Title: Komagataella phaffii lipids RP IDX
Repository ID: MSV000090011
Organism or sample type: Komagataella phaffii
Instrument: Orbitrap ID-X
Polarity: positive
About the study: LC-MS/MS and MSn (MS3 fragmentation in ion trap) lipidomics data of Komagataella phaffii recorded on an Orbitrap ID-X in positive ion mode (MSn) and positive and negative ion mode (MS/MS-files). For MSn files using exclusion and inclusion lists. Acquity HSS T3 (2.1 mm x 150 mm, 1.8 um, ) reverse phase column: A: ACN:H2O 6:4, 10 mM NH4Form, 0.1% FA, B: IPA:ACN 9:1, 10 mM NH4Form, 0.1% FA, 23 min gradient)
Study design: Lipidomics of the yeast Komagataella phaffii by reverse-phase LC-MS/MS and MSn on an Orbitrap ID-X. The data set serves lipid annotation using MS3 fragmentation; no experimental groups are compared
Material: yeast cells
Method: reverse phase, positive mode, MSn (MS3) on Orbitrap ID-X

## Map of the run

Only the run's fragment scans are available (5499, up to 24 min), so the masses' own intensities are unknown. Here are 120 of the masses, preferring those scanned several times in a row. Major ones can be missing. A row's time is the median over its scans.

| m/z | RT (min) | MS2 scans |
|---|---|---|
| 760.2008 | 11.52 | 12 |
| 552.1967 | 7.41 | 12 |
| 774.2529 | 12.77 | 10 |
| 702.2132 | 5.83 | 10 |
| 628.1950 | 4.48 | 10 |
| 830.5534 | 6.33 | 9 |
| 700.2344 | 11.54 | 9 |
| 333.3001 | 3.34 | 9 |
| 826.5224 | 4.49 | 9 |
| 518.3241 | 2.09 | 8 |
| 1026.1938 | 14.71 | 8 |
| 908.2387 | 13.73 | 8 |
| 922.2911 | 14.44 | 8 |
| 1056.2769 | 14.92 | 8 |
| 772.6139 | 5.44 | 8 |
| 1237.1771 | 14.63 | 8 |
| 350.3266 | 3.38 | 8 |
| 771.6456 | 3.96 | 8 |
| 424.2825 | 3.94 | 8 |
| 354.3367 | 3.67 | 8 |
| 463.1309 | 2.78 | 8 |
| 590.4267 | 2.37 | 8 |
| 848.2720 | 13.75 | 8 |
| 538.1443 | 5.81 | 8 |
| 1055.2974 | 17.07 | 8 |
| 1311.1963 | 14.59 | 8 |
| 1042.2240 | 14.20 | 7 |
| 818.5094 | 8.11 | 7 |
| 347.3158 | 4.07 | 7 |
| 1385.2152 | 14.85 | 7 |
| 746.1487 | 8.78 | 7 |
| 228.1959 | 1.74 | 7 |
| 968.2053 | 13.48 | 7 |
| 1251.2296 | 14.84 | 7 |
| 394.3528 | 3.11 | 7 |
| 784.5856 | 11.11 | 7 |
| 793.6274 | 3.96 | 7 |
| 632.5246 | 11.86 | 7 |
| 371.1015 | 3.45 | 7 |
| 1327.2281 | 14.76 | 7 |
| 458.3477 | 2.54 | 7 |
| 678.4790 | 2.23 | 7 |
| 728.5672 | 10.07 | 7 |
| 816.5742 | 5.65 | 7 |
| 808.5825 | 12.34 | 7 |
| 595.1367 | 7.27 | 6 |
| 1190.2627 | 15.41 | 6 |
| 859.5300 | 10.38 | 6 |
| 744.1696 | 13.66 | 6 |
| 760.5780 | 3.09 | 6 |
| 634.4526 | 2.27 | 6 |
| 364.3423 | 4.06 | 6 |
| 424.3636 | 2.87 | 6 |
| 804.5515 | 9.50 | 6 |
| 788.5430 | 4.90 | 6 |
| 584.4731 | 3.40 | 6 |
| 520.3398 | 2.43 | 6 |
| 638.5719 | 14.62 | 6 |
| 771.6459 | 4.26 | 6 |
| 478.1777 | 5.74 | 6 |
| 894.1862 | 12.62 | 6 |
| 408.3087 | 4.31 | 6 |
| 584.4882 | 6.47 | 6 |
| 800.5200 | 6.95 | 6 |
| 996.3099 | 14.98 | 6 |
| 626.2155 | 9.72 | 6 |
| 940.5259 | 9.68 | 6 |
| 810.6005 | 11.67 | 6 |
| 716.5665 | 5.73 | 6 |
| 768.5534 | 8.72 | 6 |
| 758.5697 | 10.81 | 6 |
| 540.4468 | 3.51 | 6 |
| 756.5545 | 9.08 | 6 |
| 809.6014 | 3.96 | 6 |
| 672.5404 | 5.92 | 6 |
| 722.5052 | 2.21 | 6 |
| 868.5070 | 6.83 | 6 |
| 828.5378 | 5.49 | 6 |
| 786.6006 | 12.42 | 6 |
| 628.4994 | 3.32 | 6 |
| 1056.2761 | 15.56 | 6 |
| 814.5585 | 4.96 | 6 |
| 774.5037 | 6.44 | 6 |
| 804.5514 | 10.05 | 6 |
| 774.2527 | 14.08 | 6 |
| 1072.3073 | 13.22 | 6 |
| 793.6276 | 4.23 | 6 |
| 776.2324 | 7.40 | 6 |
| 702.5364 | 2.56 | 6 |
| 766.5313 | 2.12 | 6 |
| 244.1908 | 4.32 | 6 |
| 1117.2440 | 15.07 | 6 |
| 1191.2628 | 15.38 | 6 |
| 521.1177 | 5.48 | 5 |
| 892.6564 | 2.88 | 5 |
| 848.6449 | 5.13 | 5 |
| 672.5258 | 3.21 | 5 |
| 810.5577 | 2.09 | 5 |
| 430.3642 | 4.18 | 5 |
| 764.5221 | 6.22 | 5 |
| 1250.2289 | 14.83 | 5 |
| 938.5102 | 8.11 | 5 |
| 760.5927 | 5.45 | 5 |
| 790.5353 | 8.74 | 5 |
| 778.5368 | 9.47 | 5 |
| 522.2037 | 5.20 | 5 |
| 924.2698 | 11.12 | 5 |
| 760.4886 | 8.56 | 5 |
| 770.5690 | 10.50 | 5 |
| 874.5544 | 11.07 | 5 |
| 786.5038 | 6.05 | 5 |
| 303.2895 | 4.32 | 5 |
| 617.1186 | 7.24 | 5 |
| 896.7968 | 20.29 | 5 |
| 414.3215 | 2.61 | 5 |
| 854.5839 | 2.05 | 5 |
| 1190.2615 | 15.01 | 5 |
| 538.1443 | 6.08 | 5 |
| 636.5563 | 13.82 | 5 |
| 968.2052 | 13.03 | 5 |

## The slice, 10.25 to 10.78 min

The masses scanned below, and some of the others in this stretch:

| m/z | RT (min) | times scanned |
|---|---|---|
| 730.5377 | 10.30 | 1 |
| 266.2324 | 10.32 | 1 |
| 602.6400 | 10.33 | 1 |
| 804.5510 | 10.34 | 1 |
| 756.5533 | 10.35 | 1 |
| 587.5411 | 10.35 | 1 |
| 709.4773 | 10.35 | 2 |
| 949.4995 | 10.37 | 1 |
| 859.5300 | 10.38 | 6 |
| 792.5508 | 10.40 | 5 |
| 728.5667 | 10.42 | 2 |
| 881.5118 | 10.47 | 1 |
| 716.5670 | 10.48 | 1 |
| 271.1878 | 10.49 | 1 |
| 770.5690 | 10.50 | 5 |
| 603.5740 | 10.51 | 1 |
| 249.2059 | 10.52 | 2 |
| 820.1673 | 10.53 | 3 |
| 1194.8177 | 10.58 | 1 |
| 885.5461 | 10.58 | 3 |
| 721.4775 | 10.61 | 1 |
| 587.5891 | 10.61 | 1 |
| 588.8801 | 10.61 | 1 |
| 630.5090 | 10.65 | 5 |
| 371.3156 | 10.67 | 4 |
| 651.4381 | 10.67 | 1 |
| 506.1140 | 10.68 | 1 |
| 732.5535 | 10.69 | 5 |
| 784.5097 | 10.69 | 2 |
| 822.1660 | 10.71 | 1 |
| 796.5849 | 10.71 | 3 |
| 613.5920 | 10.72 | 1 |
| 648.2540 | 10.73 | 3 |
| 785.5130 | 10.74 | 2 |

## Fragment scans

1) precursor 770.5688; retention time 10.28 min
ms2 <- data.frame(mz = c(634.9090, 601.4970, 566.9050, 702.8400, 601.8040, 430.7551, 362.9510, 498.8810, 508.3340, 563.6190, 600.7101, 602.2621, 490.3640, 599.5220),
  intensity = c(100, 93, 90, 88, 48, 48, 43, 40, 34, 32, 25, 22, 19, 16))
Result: Best ion formula, uncertain: C43H81NO8P+. A better scan would help confirm this. Some main peaks are unassigned, so the spectrum may be mixed.

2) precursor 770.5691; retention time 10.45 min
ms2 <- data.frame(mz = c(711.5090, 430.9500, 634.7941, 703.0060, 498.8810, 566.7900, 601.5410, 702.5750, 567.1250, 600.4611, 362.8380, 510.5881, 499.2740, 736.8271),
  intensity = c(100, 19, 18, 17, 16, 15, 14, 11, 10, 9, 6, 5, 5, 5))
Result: Best ion formula, uncertain: C43H81NO8P+. Some main peaks are unassigned, so the spectrum may be mixed.

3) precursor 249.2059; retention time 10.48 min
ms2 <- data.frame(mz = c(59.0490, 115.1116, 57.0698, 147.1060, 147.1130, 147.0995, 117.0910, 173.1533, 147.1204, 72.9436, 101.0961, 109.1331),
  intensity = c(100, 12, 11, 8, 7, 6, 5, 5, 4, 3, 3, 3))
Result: Likely formula C13H28O4 ([M+H]+, ion C13H29O4+).
Chance of each structure for C13H28O4 [M+H]+:
- Tri(propylene glycol) butyl ether, CCCCOCC(C)OCC(C)OCC(C)O 0.11
- 2-[2-(2-butoxypropoxy)propoxy]propan-1-ol, CCCCOC(C)COC(C)COC(C)CO 0.04
- 3-[3-(3-butoxypropoxy)propoxy]propan-1-ol, CCCCOCCCOCCCOCCCO 0.03
- none of these 0.82
Annotated peaks:
- 57.0698 C4H9+
- 59.0490 C3H7O+
- 115.1116 C7H15O+
- 117.0910 C6H13O2+
- 173.1533 C10H21O2+ (loss of C3H8O2)

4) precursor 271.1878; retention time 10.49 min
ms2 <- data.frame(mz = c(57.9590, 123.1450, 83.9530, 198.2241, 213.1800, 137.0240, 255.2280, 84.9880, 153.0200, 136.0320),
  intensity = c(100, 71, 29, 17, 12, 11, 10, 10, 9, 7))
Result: Ion formula C13H28NaO4+; adduct and structure open. Another ion of the same compound would help confirm this. Some main peaks are unassigned, so the spectrum may be mixed.

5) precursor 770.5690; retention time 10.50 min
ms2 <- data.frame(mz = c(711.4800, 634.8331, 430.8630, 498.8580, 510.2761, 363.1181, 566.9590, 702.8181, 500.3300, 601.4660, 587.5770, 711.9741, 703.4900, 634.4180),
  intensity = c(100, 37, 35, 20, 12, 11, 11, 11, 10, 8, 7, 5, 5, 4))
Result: Best ion formula, uncertain: C43H81NO8P+. Some main peaks are unassigned, so the spectrum may be mixed.

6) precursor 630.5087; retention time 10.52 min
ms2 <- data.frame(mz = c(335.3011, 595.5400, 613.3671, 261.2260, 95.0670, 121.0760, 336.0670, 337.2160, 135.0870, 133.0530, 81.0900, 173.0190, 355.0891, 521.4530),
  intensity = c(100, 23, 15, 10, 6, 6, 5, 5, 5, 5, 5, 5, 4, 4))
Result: Best ion formula, uncertain: C39H68NO5+. A better scan would help confirm this. Some main peaks are unassigned, so the spectrum may be mixed.

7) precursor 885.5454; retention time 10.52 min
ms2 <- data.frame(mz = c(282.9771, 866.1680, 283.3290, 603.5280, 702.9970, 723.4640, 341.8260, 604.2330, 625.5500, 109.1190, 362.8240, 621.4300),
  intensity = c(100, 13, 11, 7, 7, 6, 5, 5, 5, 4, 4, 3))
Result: A weak lead: PI 36:2, C45H83O13P, [M+Na]+. Another ion of the same compound would help confirm this.

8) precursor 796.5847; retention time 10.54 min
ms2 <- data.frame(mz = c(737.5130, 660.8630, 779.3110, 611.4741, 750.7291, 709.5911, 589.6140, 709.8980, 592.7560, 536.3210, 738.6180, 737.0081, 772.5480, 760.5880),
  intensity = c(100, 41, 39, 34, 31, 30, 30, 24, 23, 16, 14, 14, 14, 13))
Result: Best ion formula, uncertain: C45H83NO8P+.

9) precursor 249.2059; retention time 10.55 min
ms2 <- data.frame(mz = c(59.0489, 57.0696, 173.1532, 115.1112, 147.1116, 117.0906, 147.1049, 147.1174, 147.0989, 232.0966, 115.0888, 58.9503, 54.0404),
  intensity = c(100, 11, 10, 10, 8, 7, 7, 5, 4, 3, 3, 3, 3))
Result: Likely formula C13H28O4 ([M+H]+, ion C13H29O4+). Class: Organooxygen compounds.
Chance of each structure for C13H28O4 [M+H]+:
- Tri(propylene glycol) butyl ether, CCCCOCC(C)OCC(C)OCC(C)O 0.11
- 2-[2-(2-butoxypropoxy)propoxy]propan-1-ol, CCCCOC(C)COC(C)COC(C)CO 0.04
- 3-[3-(3-butoxypropoxy)propoxy]propan-1-ol, CCCCOCCCOCCCOCCCO 0.03
- none of these 0.82
Annotated peaks:
- 57.0696 C4H9+
- 59.0489 C3H7O+
- 115.1112 C7H15O+
- 117.0906 C6H13O2+
- 147.1174 C11H15+
- 173.1532 C10H21O2+ (loss of C3H8O2)

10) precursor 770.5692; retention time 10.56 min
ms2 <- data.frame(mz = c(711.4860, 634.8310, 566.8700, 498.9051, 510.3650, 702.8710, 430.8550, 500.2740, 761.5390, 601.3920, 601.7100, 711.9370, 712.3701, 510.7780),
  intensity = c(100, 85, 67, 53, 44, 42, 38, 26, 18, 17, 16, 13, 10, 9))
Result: Best ion formula, uncertain: C43H81NO8P+. Some main peaks are unassigned, so the spectrum may be mixed.

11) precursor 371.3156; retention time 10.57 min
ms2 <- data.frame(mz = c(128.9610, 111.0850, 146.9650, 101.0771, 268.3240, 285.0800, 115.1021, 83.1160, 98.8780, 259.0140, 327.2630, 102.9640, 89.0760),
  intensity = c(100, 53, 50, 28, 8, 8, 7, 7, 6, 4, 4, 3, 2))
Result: Ion formula C22H43O4+; adduct and structure open. A better scan would help confirm this. Some main peaks are unassigned, so the spectrum may be mixed.

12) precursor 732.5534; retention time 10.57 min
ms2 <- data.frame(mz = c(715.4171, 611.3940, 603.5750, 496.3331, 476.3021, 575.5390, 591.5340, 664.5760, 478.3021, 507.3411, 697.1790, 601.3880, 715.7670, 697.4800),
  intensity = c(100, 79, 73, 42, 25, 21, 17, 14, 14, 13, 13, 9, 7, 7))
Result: Best ion formula, uncertain: C40H79NO8P+. Some main peaks are unassigned, so the spectrum may be mixed.

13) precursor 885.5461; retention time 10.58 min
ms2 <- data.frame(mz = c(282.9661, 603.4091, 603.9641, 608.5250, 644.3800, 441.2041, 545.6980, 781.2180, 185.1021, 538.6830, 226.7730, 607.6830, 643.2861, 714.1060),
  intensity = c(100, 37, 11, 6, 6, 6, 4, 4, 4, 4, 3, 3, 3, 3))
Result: Best ion formula, uncertain: C45H83NaO13P+. Another ion of the same compound would help confirm this.

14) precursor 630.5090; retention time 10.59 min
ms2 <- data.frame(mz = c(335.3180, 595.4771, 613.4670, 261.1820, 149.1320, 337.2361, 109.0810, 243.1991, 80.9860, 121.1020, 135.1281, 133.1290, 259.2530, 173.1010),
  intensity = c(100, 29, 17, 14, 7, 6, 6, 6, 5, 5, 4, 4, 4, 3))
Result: Best ion formula, uncertain: C39H68NO5+. A better scan would help confirm this.
Annotated peaks:
- 149.1320 C11H17+
- 337.2361 C20H33O4+

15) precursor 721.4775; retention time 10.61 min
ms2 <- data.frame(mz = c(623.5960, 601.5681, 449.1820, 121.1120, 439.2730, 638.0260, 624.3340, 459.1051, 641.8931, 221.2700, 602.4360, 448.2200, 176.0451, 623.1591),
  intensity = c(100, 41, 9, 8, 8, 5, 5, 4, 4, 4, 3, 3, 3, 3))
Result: Best ion formula, uncertain: C39H71NaO8P+. Another ion of the same compound would help confirm this.

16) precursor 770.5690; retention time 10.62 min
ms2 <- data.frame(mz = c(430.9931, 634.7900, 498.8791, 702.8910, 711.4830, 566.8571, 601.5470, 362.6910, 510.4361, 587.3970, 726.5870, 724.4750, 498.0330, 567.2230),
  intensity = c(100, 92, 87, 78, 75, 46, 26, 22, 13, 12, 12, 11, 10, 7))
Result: Best ion formula, uncertain: C43H81NO8P+. Some main peaks are unassigned, so the spectrum may be mixed.

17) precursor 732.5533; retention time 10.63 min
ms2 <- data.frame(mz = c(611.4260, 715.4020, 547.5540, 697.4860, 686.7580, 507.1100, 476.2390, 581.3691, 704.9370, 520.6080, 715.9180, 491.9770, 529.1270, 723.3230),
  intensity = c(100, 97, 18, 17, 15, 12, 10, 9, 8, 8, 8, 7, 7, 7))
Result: Best ion formula, uncertain: C40H79NO8P+. Some main peaks are unassigned, so the spectrum may be mixed.

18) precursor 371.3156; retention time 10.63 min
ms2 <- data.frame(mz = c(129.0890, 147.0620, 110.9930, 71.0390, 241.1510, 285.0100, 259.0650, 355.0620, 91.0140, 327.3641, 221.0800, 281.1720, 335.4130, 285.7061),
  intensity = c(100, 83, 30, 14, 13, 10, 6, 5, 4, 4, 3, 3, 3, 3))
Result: Ion formula C22H43O4+; adduct and structure open. A better scan would help confirm this. Some main peaks are unassigned, so the spectrum may be mixed.

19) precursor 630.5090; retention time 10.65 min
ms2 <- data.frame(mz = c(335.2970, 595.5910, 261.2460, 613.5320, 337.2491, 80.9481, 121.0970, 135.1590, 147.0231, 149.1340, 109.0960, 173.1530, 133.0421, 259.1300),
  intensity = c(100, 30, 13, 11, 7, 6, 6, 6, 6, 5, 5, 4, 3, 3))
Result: Best ion formula, uncertain: C39H68NO5+. A better scan would help confirm this.

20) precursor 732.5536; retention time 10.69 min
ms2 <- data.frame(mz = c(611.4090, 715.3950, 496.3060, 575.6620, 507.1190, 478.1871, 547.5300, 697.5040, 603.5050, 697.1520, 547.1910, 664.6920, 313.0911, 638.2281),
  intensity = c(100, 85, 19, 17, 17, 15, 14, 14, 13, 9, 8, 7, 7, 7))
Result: Best ion formula, uncertain: C40H79NO8P+. Some main peaks are unassigned, so the spectrum may be mixed.

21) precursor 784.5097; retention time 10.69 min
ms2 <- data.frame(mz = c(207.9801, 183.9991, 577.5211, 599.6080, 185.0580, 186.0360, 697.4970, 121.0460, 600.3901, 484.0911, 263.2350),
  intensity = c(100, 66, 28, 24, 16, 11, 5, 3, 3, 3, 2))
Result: Best ion formula, uncertain: C40H76NNaO10P+. Another ion of the same compound would help confirm this.

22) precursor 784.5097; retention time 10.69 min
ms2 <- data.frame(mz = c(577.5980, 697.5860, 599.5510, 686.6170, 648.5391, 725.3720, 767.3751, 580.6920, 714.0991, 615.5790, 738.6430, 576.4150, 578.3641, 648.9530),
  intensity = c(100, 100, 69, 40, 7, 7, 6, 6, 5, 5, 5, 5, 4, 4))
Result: Best ion formula, uncertain: C40H76NNaO10P+. Another ion of the same compound would help confirm this. Some main peaks are unassigned, so the spectrum may be mixed.

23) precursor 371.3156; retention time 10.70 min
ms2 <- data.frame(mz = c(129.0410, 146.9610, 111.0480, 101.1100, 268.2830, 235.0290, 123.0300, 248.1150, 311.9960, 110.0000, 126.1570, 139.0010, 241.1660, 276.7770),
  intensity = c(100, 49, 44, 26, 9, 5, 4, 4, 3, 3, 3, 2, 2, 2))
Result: Ion formula C22H43O4+; adduct and structure open. A better scan would help confirm this. Some main peaks are unassigned, so the spectrum may be mixed.

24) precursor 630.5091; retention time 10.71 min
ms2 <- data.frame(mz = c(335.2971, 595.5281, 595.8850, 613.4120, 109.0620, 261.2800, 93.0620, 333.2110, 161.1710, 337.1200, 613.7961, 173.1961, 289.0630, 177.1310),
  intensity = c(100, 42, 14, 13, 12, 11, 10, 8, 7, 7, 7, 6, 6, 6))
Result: Best ion formula, uncertain: C39H68NO5+. A better scan would help confirm this.

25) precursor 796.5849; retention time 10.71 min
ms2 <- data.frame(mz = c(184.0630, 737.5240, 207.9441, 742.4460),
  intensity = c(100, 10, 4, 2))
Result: Best ion formula, uncertain: C45H83NO8P+.

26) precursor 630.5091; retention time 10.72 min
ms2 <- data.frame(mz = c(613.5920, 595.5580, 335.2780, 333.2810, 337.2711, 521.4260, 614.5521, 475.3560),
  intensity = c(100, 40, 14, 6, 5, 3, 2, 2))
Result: Best ion formula, uncertain: C39H68NO5+. A better scan would help confirm this. Some main peaks are unassigned, so the spectrum may be mixed.

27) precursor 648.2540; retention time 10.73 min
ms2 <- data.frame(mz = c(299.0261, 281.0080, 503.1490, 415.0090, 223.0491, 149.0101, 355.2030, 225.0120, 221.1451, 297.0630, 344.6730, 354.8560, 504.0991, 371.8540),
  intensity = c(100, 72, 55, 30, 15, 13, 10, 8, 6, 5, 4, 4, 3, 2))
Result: Best formula C33H32F3N7O4 as [M+H]+; not identified further.
Annotated peaks:
- 223.0491 C13H7N2O2+
- 297.0630 C17H8F3N2+
- 503.1490 C25H19F2N7O3+•

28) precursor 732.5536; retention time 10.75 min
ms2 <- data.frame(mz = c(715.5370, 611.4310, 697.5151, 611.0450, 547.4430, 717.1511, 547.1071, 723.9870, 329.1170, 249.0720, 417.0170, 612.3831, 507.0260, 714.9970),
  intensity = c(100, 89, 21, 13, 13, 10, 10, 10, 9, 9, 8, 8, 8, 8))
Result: Best ion formula, uncertain: C40H79NO8P+.

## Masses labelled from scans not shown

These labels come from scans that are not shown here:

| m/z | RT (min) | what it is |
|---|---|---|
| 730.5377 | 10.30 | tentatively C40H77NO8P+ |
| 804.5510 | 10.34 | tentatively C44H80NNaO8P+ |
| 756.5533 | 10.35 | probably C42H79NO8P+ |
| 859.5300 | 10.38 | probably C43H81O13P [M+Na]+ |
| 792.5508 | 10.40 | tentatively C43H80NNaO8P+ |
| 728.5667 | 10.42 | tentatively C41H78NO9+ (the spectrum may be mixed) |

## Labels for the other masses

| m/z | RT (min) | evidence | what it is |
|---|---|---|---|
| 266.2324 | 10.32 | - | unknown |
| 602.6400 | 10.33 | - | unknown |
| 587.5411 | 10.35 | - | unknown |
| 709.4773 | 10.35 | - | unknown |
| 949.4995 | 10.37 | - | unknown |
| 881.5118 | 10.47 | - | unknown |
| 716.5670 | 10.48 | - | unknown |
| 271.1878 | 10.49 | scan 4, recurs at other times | probably C13H28NaO4+ (the spectrum may be mixed) (perhaps background, or a peak's tail) |
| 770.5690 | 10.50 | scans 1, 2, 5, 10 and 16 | tentatively C43H81NO8P+ (the spectrum may be mixed) |
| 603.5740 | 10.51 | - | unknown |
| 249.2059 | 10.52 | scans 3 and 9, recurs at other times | probably C13H28O4 [M+H]+ (perhaps background, or a peak's tail) |
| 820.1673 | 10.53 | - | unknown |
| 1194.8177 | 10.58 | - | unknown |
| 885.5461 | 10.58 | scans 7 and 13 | tentatively PI 36:2, C45H83O13P [M+Na]+ |
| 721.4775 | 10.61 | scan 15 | tentatively C39H71NaO8P+ |
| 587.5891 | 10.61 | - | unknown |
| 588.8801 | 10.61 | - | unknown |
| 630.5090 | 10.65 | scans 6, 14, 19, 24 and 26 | tentatively C39H68NO5+ (the spectrum may be mixed) |
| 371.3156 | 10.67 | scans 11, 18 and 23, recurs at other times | probably C22H43O4+ (the spectrum may be mixed) (perhaps background, or a peak's tail) |
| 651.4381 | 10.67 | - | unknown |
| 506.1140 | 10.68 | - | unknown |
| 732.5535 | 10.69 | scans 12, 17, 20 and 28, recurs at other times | tentatively C40H79NO8P+ (the spectrum may be mixed) (perhaps background, or a peak's tail) |
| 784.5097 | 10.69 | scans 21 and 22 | tentatively C40H76NNaO10P+ |
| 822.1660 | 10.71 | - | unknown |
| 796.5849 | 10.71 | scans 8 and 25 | tentatively C45H83NO8P+ |
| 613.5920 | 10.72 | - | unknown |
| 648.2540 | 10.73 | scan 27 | probably C33H32F3N7O4 [M+H]+ |
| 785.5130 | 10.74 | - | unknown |